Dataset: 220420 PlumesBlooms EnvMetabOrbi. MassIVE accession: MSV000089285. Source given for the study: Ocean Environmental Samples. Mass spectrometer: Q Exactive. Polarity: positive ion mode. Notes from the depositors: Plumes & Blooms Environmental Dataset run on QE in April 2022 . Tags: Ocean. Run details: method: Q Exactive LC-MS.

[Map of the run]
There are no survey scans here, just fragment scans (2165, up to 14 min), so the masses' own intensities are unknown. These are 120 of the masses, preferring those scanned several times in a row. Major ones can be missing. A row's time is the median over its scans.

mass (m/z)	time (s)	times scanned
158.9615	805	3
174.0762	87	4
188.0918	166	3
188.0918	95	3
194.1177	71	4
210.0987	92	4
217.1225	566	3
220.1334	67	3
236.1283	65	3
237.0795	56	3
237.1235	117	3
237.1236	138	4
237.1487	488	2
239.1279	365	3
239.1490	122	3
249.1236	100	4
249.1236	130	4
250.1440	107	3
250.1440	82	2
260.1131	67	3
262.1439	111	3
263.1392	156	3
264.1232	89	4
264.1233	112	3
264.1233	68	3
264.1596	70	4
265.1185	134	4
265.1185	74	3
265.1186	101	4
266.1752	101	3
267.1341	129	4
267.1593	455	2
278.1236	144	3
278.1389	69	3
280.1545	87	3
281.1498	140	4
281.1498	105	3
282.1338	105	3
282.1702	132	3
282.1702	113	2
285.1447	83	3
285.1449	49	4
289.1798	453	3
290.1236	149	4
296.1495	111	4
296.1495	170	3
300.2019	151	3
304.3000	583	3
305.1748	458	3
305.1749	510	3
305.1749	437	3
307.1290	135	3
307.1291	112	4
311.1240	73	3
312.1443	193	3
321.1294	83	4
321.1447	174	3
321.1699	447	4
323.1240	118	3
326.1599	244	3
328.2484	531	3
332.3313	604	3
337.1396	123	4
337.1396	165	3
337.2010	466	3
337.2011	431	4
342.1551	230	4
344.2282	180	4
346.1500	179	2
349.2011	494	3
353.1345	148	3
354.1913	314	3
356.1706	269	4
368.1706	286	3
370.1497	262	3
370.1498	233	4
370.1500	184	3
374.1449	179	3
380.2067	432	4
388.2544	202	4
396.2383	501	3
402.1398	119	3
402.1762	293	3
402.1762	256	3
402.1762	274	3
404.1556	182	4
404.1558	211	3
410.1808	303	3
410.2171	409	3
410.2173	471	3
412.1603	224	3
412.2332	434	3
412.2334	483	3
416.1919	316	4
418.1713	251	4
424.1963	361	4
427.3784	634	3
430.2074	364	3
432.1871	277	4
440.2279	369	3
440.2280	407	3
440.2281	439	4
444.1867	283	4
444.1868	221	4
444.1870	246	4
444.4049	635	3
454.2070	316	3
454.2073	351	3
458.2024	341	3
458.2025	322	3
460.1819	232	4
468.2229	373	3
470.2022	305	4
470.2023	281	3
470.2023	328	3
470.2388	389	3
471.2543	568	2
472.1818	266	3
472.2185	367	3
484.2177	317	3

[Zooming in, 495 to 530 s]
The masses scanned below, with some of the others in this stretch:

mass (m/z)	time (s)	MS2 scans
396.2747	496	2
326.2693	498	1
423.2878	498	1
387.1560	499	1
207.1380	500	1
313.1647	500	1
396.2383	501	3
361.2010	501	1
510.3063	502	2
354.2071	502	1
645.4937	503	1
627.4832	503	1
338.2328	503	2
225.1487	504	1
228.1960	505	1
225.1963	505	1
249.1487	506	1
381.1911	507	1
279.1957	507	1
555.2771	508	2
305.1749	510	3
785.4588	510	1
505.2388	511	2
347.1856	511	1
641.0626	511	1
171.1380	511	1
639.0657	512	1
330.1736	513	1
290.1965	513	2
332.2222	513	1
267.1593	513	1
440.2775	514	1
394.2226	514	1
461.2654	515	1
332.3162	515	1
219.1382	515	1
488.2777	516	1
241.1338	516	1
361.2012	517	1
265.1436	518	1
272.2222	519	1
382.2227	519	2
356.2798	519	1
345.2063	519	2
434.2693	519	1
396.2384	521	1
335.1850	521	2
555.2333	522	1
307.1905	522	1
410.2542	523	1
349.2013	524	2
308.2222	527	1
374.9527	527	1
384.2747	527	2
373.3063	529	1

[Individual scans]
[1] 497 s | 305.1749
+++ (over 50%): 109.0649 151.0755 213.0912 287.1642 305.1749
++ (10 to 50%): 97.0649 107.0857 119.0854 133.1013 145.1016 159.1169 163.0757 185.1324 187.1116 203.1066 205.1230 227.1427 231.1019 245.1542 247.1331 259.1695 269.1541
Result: Ion formula C18H25O4+; adduct and structure open.
Peak assignments:
- 97.0649 C6H9O+
- 107.0857 C8H11+
- 109.0649 C7H9O+
- 119.0854 C9H11+
- 133.1013 C10H13+
- 145.1016 C11H13+
- 151.0755 C9H11O2+
- 159.1169 C12H15+
- 163.0757 C10H11O2+
- 185.1324 C14H17+
- 187.1116 C13H15O+
- 203.1066 C13H15O2+
- 205.1230 C13H17O2+
- 227.1427 C16H19O+ loss of C2H6O3
- 231.1019 C14H15O3+ loss of C4H10O
- 245.1542 C16H21O2+ loss of C2H4O2
- 247.1331 C15H19O3+ loss of C3H6O
- 259.1695 C17H23O2+ loss of CH2O2
- 269.1541 C18H21O2+ loss of 2 H2O
- 287.1642 C18H23O3+ loss of H2O
- 305.1749 precursor

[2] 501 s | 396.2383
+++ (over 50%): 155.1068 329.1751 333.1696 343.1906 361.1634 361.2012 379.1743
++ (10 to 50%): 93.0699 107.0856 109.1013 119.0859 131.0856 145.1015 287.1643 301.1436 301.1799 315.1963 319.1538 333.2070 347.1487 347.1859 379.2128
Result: Likely formula C21H30O6 ([M+NH4]+, ion C21H34NO6+).
Peak assignments:
- 93.0699 C7H9+
- 107.0856 C8H11+
- 109.1013 C8H13+
- 119.0859 C9H11+
- 131.0856 C10H11+
- 145.1015 C11H13+
- 155.1068 C9H15O2+
- 287.1643 C18H23O3+
- 301.1436 C18H21O4+
- 301.1799 C19H25O3+
- 315.1963 C20H27O3+
- 319.1538 C18H23O5+
- 329.1751 C20H25O4+
- 333.1696 C19H25O5+
- 333.2070 C20H29O4+ loss of CH5NO2
- 343.1906 C21H27O4+ loss of 2 H2O + NH3
- 347.1859 C20H27O5+
- 361.2012 C21H29O5+ loss of H2O + NH3
- 379.2128 C21H31O6+ loss of NH3

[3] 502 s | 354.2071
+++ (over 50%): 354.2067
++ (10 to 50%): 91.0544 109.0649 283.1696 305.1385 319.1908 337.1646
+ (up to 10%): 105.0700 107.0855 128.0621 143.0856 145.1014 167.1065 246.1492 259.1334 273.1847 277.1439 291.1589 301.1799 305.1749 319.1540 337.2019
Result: Fragments with one fitting formula: 145.1014 C11H13+, 143.0856 C11H11+, 109.0649 C7H9O+, 107.0855 C8H11+, 105.0700 C8H9+, 91.0544 C7H7+. Formula: undetermined. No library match.

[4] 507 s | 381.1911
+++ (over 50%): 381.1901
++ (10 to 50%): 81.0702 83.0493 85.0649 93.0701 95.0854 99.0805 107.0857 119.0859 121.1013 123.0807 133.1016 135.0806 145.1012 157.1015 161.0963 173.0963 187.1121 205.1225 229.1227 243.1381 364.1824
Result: Ion formula probably C20H29O7+.
Peak assignments:
- 81.0702 C6H9+
- 83.0493 C5H7O+
- 85.0649 C5H9O+
- 93.0701 C7H9+
- 95.0854 C7H11+
- 99.0805 C6H11O+
- 107.0857 C8H11+
- 119.0859 C9H11+
- 121.1013 C9H13+
- 123.0807 C8H11O+
- 133.1016 C10H13+
- 135.0806 C9H11O+
- 145.1012 C11H13+
- 157.1015 C12H13+
- 161.0963 C11H13O+
- 173.0963 C12H13O+
- 187.1121 C13H15O+
- 205.1225 C13H17O2+
- 229.1227 C15H17O2+
- 243.1381 C16H19O2+
- 381.1901 precursor
Candidates for C20H28O7 [M+H]+, with the chance of each:
- CC(=O)OCC12CCC(C)=CC1OC1C(O)C(OC(C)=O)C2(C)C12OC2C (0.20)
- none of these (0.80)

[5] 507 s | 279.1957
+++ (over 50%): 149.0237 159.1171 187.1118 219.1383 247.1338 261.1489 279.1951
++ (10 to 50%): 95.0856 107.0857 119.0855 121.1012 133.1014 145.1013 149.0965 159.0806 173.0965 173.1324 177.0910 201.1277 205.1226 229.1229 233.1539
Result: Ion formula C17H27O3+; adduct and structure open.
Peak assignments:
- 95.0856 C7H11+
- 107.0857 C8H11+
- 119.0855 C9H11+
- 121.1012 C9H13+
- 133.1014 C10H13+
- 145.1013 C11H13+
- 149.0965 C10H13O+
- 159.1171 C12H15+
- 173.1324 C13H17+
- 177.0910 C11H13O2+
- 201.1277 C14H17O+
- 205.1226 C13H17O2+ loss of C4H10O
- 219.1383 C14H19O2+ loss of C3H8O
- 233.1539 C15H21O2+ loss of C2H6O
- 279.1951 precursor

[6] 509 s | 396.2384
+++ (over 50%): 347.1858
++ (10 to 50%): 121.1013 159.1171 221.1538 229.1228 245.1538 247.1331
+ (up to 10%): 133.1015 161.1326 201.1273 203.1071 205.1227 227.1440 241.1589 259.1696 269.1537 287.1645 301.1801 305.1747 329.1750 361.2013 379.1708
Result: Likely formula C21H30O6 ([M+NH4]+, ion C21H34NO6+).
Peak assignments:
- 121.1013 C9H13+
- 133.1015 C10H13+
- 159.1171 C12H15+
- 161.1326 C12H17+
- 201.1273 C14H17O+
- 203.1071 C13H15O2+
- 205.1227 C13H17O2+
- 221.1538 C14H21O2+
- 245.1538 C16H21O2+
- 247.1331 C15H19O3+
- 259.1696 C17H23O2+
- 269.1537 C18H21O2+
- 287.1645 C18H23O3+
- 301.1801 C19H25O3+
- 305.1747 C18H25O4+ loss of C3H9NO2
- 329.1750 C20H25O4+
- 347.1858 C20H27O5+
- 361.2013 C21H29O5+ loss of H2O + NH3

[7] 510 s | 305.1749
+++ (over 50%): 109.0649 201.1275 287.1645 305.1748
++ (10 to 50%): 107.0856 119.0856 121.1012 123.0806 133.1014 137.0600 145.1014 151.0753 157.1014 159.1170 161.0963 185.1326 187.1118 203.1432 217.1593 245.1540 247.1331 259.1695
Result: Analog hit: parthenolide | C=C1C(=O)OC2C1CCC(C)=CCCC1(C)OC21 | [M+H]+ | delta +56.0262 | +C3H4O. Ion C18H25O4+, neutral C18H24O4. The scaffold is a hypothesis.
Peak assignments:
- 107.0856 C8H11+
- 109.0649 C7H9O+
- 119.0856 C9H11+
- 121.1012 C9H13+
- 123.0806 C8H11O+
- 133.1014 C10H13+
- 137.0600 C8H9O2+
- 145.1014 C11H13+
- 151.0753 C9H11O2+
- 157.1014 C12H13+
- 159.1170 C12H15+
- 161.0963 C11H13O+
- 185.1326 C14H17+
- 187.1118 C13H15O+
- 201.1275 C14H17O+
- 203.1432 C14H19O+
- 217.1593 C15H21O+ loss of C3H4O3
- 245.1540 C16H21O2+ loss of C2H4O2
- 247.1331 C15H19O3+ loss of C3H6O
- 259.1695 C17H23O2+ loss of CH2O2
- 287.1645 C18H23O3+ loss of H2O
- 305.1748 precursor

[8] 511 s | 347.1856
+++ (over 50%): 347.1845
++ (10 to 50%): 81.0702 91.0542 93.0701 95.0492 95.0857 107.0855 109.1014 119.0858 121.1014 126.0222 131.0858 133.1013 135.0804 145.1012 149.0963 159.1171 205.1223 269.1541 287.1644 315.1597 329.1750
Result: Ion formula C20H27O5+; adduct and structure open.
Peak assignments:
- 81.0702 C6H9+
- 91.0542 C7H7+
- 93.0701 C7H9+
- 95.0492 C6H7O+
- 95.0857 C7H11+
- 107.0855 C8H11+
- 109.1014 C8H13+
- 119.0858 C9H11+
- 121.1014 C9H13+
- 131.0858 C10H11+
- 133.1013 C10H13+
- 135.0804 C9H11O+
- 145.1012 C11H13+
- 149.0963 C10H13O+
- 159.1171 C12H15+
- 205.1223 C13H17O2+
- 269.1541 C18H21O2+ loss of C2H6O3
- 287.1644 C18H23O3+ loss of C2H4O2
- 315.1597 C19H23O4+ loss of CH4O
- 329.1750 C20H25O4+ loss of H2O
- 347.1845 precursor

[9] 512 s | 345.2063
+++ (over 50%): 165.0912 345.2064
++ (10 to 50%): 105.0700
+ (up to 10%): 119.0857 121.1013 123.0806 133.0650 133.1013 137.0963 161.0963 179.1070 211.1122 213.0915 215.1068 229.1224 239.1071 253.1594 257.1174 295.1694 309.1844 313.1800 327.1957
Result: Ion formula C21H29O4+; adduct and structure open.
Peak assignments:
- 105.0700 C8H9+
- 121.1013 C9H13+
- 123.0806 C8H11O+
- 133.0650 C9H9O+
- 137.0963 C9H13O+
- 161.0963 C11H13O+
- 165.0912 C10H13O2+
- 211.1122 C15H15O+
- 215.1068 C14H15O2+
- 229.1224 C15H17O2+
- 253.1594 C18H21O+ loss of C3H8O3
- 257.1174 C16H17O3+ loss of C5H12O
- 295.1694 C20H23O2+
- 309.1844 C21H25O2+ loss of 2 H2O
- 313.1800 C20H25O3+ loss of CH4O
- 327.1957 C21H27O3+ loss of H2O
- 345.2064 precursor

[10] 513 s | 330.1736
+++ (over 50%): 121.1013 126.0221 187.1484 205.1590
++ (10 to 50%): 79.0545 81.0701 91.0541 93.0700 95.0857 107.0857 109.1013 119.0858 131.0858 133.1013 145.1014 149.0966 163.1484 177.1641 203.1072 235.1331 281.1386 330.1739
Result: A weak lead: FA 14:3 amide of taurine, C16H27NO4S, [M+H]+.
Peak assignments:
- 79.0545 C6H7+
- 81.0701 C6H9+
- 91.0541 C7H7+
- 93.0700 C7H9+
- 95.0857 C7H11+
- 107.0857 C8H11+
- 109.1013 C8H13+
- 119.0858 C9H11+
- 121.1013 C9H13+
- 126.0221 C2H8NO3S+
- 131.0858 C10H11+
- 133.1013 C10H13+
- 145.1014 C11H13+
- 149.0966 C10H13O+
- 163.1484 C12H19+
- 177.1641 C13H21+
- 187.1484 C14H19+
- 203.1072 C13H15O2+
- 205.1590 C14H21O+
- 235.1331 C14H19O3+
- 330.1739 precursor

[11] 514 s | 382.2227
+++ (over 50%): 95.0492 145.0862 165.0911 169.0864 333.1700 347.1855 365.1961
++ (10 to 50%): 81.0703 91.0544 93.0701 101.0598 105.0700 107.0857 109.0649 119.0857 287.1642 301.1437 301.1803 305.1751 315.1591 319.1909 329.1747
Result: Likely formula C20H28O6 ([M+NH4]+, ion C20H32NO6+).
Peak assignments:
- 81.0703 C6H9+
- 91.0544 C7H7+
- 93.0701 C7H9+
- 95.0492 C6H7O+
- 101.0598 C5H9O2+
- 105.0700 C8H9+
- 107.0857 C8H11+
- 109.0649 C7H9O+
- 119.0857 C9H11+
- 145.0862 C7H13O3+
- 165.0911 C10H13O2+
- 169.0864 C9H13O3+
- 287.1642 C18H23O3+
- 301.1437 C18H21O4+
- 301.1803 C19H25O3+
- 305.1751 C18H25O4+ loss of C2H7NO2
- 315.1591 C19H23O4+
- 319.1909 C19H27O4+ loss of CH5NO2
- 329.1747 C20H25O4+ loss of 2 H2O + NH3
- 333.1700 C19H25O5+
- 347.1855 C20H27O5+ loss of H2O + NH3
- 365.1961 C20H29O6+ loss of NH3

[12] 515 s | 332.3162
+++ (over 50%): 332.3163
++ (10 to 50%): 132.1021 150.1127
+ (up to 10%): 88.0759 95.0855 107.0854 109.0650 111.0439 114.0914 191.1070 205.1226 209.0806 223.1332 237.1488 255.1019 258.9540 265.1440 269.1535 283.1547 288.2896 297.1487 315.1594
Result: Ion formula probably C19H42NO3+.
Peak assignments:
- 88.0759 C4H10NO+
- 95.0855 C7H11+
- 107.0854 C8H11+
- 109.0650 C7H9O+
- 114.0914 C6H12NO+
- 132.1021 C6H14NO2+
- 150.1127 C6H16NO3+
- 288.2896 C17H38NO2+ loss of C2H4O
- 332.3163 precursor

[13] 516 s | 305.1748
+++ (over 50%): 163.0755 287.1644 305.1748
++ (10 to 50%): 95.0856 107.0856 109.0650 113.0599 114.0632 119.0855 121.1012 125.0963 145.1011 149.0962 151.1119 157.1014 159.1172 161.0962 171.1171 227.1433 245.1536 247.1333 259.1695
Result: Ion formula C18H25O4+; adduct and structure open.
Peak assignments:
- 95.0856 C7H11+
- 107.0856 C8H11+
- 109.0650 C7H9O+
- 113.0599 C6H9O2+
- 119.0855 C9H11+
- 121.1012 C9H13+
- 125.0963 C8H13O+
- 145.1011 C11H13+
- 149.0962 C10H13O+
- 151.1119 C10H15O+
- 157.1014 C12H13+
- 159.1172 C12H15+
- 161.0962 C11H13O+
- 163.0755 C10H11O2+
- 171.1171 C13H15+
- 227.1433 C16H19O+ loss of C2H6O3
- 245.1536 C16H21O2+ loss of C2H4O2
- 247.1333 C15H19O3+ loss of C3H6O
- 259.1695 C17H23O2+ loss of CH2O2
- 287.1644 C18H23O3+ loss of H2O
- 305.1748 precursor

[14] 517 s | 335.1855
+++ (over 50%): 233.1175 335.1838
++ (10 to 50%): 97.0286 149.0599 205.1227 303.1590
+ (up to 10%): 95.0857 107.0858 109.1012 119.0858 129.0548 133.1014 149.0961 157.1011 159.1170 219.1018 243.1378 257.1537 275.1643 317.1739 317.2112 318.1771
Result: Ion formula C19H27O5+; adduct and structure open.
Peak assignments:
- 95.0857 C7H11+
- 97.0286 C5H5O2+
- 107.0858 C8H11+
- 109.1012 C8H13+
- 119.0858 C9H11+
- 129.0548 C6H9O3+
- 133.1014 C10H13+
- 149.0599 C9H9O2+
- 149.0961 C10H13O+
- 157.1011 C12H13+
- 159.1170 C12H15+
- 205.1227 C13H17O2+
- 219.1018 C13H15O3+
- 233.1175 C14H17O3+
- 243.1378 C16H19O2+ loss of C3H8O3
- 257.1537 C17H21O2+ loss of C2H6O3
- 275.1643 C17H23O3+ loss of C2H4O2
- 303.1590 C18H23O4+ loss of CH4O
- 335.1838 precursor

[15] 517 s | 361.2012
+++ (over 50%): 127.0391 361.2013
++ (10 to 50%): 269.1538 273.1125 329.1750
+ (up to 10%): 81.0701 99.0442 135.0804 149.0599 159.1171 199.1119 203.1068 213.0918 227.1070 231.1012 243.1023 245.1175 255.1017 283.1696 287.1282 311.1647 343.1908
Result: Ion formula C21H29O5+; adduct and structure open.
Peak assignments:
- 99.0442 C5H7O2+
- 127.0391 C6H7O3+
- 149.0599 C9H9O2+
- 159.1171 C12H15+
- 227.1070 C15H15O2+
- 269.1538 C18H21O2+ loss of C3H8O3
- 273.1125 C16H17O4+ loss of C5H12O
- 311.1647 C20H23O3+
- 329.1750 C20H25O4+ loss of CH4O
- 343.1908 C21H27O4+ loss of H2O
- 361.2013 precursor

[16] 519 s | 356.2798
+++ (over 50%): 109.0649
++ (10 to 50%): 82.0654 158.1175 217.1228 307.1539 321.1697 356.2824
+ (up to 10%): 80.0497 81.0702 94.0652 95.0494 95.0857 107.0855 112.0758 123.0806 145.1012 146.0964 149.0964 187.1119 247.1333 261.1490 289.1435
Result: Likely formula C20H34O4 ([M+NH4]+, ion C20H38NO4+).
Peak assignments:
- 81.0702 C6H9+
- 95.0494 C6H7O+
- 95.0857 C7H11+
- 107.0855 C8H11+
- 109.0649 C7H9O+
- 123.0806 C8H11O+
- 145.1012 C11H13+
- 149.0964 C10H13O+
- 158.1175 C8H16NO2+
- 187.1119 C13H15O+
- 356.2824 precursor

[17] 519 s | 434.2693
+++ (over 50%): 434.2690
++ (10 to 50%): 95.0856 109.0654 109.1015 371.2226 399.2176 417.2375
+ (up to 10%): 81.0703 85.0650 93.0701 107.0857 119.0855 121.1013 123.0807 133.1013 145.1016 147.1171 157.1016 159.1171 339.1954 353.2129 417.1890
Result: Fragments with one fitting formula: 159.1171 C12H15+, 157.1016 C12H13+, 147.1171 C11H15+, 145.1016 C11H13+, 133.1013 C10H13+, 123.0807 C8H11O+, 121.1013 C9H13+, 119.0855 C9H11+, 109.1015 C8H13+, 107.0857 C8H11+, 95.0856 C7H11+, 93.0701 C7H9+, 85.0650 C5H9O+, 81.0703 C6H9+. Formula: undetermined. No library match.

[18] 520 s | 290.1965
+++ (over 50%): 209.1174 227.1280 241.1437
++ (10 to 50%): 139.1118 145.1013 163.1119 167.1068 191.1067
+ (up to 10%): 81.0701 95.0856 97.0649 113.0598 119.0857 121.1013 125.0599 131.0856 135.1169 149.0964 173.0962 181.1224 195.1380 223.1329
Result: Ion formula C14H28NO5+; adduct and structure open.
Peak assignments:
- 95.0856 C7H11+
- 97.0649 C6H9O+
- 121.1013 C9H13+
- 131.0856 C10H11+
- 135.1169 C10H15+
- 139.1118 C9H15O+
- 145.1013 C11H13+
- 163.1119 C11H15O+
- 181.1224 C11H17O2+
- 191.1067 C12H15O2+
- 195.1380 C12H19O2+
- 209.1174 C12H17O3+
- 227.1280 C12H19O4+
- 241.1437 C13H21O4+

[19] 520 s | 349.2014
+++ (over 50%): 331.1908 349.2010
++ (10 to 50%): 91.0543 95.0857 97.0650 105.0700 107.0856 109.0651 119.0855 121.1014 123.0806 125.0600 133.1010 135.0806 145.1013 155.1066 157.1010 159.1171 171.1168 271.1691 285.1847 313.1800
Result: Likely formula C20H28O5 ([M+H]+, ion C20H29O5+).
Peak assignments:
- 91.0543 C7H7+
- 95.0857 C7H11+
- 97.0650 C6H9O+
- 105.0700 C8H9+
- 107.0856 C8H11+
- 109.0651 C7H9O+
- 119.0855 C9H11+
- 121.1014 C9H13+
- 123.0806 C8H11O+
- 125.0600 C7H9O2+
- 133.1010 C10H13+
- 135.0806 C9H11O+
- 145.1013 C11H13+
- 155.1066 C9H15O2+
- 157.1010 C12H13+
- 159.1171 C12H15+
- 171.1168 C13H15+
- 271.1691 C18H23O2+ loss of C2H6O3
- 285.1847 C19H25O2+ loss of CH2O2 + H2O
- 313.1800 C20H25O3+ loss of 2 H2O
- 331.1908 C20H27O4+ loss of H2O
- 349.2010 precursor

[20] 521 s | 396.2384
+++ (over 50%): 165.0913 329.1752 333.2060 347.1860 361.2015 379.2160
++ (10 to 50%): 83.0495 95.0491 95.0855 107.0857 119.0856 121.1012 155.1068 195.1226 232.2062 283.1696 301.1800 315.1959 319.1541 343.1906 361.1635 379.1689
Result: Ion formula C21H34NO6+; adduct and structure open.
Peak assignments:
- 83.0495 C5H7O+
- 95.0491 C6H7O+
- 95.0855 C7H11+
- 107.0857 C8H11+
- 119.0856 C9H11+
- 121.1012 C9H13+
- 155.1068 C9H15O2+
- 165.0913 C10H13O2+
- 195.1226 C8H19O5+
- 232.2062 C16H26N+
- 283.1696 C19H23O2+
- 301.1800 C19H25O3+
- 315.1959 C20H27O3+
- 319.1541 C18H23O5+
- 329.1752 C20H25O4+
- 333.2060 C20H29O4+ loss of CH5NO2
- 343.1906 C21H27O4+ loss of 2 H2O + NH3
- 347.1860 C20H27O5+
- 361.2015 C21H29O5+ loss of H2O + NH3

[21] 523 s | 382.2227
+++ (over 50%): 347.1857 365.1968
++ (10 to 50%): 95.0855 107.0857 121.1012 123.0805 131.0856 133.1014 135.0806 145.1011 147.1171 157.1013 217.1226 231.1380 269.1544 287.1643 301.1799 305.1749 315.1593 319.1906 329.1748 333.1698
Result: Likely formula C20H28O6 ([M+NH4]+, ion C20H32NO6+).
Peak assignments:
- 95.0855 C7H11+
- 107.0857 C8H11+
- 121.1012 C9H13+
- 123.0805 C8H11O+
- 131.0856 C10H11+
- 133.1014 C10H13+
- 135.0806 C9H11O+
- 145.1011 C11H13+
- 147.1171 C11H15+
- 157.1013 C12H13+
- 217.1226 C14H17O2+
- 231.1380 C15H19O2+
- 269.1544 C18H21O2+
- 287.1643 C18H23O3+
- 301.1799 C19H25O3+
- 305.1749 C18H25O4+ loss of C2H7NO2
- 315.1593 C19H23O4+
- 319.1906 C19H27O4+ loss of CH5NO2
- 329.1748 C20H25O4+ loss of 2 H2O + NH3
- 333.1698 C19H25O5+
- 347.1857 C20H27O5+ loss of H2O + NH3
- 365.1968 C20H29O6+ loss of NH3

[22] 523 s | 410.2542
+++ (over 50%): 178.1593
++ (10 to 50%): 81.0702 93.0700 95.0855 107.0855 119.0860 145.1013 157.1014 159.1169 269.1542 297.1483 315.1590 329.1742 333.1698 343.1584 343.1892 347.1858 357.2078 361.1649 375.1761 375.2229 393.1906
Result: Ion formula probably C22H36NO6+.
Peak assignments:
- 81.0702 C6H9+
- 93.0700 C7H9+
- 95.0855 C7H11+
- 107.0855 C8H11+
- 119.0860 C9H11+
- 145.1013 C11H13+
- 157.1014 C12H13+
- 159.1169 C12H15+
- 178.1593 C12H20N+
- 297.1483 C19H21O3+
- 315.1590 C19H23O4+
- 329.1742 C20H25O4+
- 333.1698 C19H25O5+
- 347.1858 C20H27O5+

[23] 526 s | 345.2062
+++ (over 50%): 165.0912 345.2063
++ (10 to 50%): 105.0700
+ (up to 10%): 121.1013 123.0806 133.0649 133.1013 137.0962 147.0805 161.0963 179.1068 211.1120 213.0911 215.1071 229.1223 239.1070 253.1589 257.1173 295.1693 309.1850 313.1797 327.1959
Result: Ion formula C21H29O4+; adduct and structure open.
Peak assignments:
- 105.0700 C8H9+
- 121.1013 C9H13+
- 123.0806 C8H11O+
- 133.0649 C9H9O+
- 133.1013 C10H13+
- 137.0962 C9H13O+
- 161.0963 C11H13O+
- 165.0912 C10H13O2+
- 211.1120 C15H15O+
- 213.0911 C14H13O2+
- 215.1071 C14H15O2+
- 253.1589 C18H21O+ loss of C3H8O3
- 257.1173 C16H17O3+ loss of C5H12O
- 295.1693 C20H23O2+
- 309.1850 C21H25O2+ loss of 2 H2O
- 313.1797 C20H25O3+ loss of CH4O
- 327.1959 C21H27O3+ loss of H2O
- 345.2063 precursor

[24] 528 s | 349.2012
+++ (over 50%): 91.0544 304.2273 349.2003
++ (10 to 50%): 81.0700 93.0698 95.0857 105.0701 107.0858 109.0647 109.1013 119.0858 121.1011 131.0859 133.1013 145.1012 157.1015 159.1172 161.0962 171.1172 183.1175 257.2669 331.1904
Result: Likely formula C20H28O5 ([M+H]+, ion C20H29O5+).
Peak assignments:
- 81.0700 C6H9+
- 91.0544 C7H7+
- 93.0698 C7H9+
- 95.0857 C7H11+
- 105.0701 C8H9+
- 107.0858 C8H11+
- 109.0647 C7H9O+
- 109.1013 C8H13+
- 119.0858 C9H11+
- 121.1011 C9H13+
- 131.0859 C10H11+
- 133.1013 C10H13+
- 145.1012 C11H13+
- 157.1015 C12H13+
- 159.1172 C12H15+
- 161.0962 C11H13O+
- 171.1172 C13H15+
- 183.1175 C14H15+
- 331.1904 C20H27O4+ loss of H2O
- 349.2003 precursor

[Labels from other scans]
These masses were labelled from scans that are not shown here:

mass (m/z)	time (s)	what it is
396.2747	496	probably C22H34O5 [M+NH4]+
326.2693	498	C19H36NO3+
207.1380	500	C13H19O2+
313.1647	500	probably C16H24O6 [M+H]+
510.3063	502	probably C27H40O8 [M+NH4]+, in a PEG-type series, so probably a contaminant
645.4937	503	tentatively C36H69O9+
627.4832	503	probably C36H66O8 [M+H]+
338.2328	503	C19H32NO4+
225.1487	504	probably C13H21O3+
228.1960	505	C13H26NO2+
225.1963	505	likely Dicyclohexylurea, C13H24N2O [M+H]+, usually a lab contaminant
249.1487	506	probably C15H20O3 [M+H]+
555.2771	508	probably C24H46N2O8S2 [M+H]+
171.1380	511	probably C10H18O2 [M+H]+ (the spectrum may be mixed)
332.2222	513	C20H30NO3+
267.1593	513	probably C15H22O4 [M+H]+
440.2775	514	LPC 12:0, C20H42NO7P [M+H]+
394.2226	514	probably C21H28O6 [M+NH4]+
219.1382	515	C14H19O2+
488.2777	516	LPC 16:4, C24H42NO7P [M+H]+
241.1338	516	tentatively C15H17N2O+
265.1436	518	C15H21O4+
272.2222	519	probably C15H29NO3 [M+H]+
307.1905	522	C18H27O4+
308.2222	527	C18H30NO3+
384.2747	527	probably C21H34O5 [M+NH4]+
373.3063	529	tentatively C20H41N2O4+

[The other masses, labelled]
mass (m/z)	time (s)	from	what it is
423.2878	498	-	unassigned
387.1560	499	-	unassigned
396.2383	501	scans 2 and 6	probably C21H30O6 [M+NH4]+
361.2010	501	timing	probably [M+H-H2O]+ of the molecule that gives 396.2383 (C21H30O6)
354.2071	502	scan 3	unassigned
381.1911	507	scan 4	tentatively C20H29O7+
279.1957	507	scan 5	C17H27O3+
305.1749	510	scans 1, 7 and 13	probably C18H24O4 [M+H]+
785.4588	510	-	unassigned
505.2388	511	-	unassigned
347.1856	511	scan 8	C20H27O5+
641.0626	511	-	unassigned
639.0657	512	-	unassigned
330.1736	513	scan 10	tentatively FA 14:3 amide of taurine, C16H27NO4S [M+H]+
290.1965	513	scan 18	C14H28NO5+
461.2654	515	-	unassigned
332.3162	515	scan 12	tentatively C19H42NO3+
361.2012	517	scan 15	C21H29O5+
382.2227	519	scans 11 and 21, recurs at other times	probably C20H28O6 [M+NH4]+ (perhaps background, or a peak's tail)
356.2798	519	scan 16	probably C20H34O4 [M+NH4]+
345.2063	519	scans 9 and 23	C21H29O4+
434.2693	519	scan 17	unassigned
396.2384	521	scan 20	C21H34NO6+
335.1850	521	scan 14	C19H27O5+
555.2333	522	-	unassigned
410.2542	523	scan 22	tentatively C22H36NO6+
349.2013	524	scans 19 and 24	probably C20H28O5 [M+H]+
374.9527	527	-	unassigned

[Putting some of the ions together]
- At 501 s, 2 masses probably come from one molecule, C21H30O6: 396.2383 [M+NH4]+ and 361.2010 [M+H-H2O]+.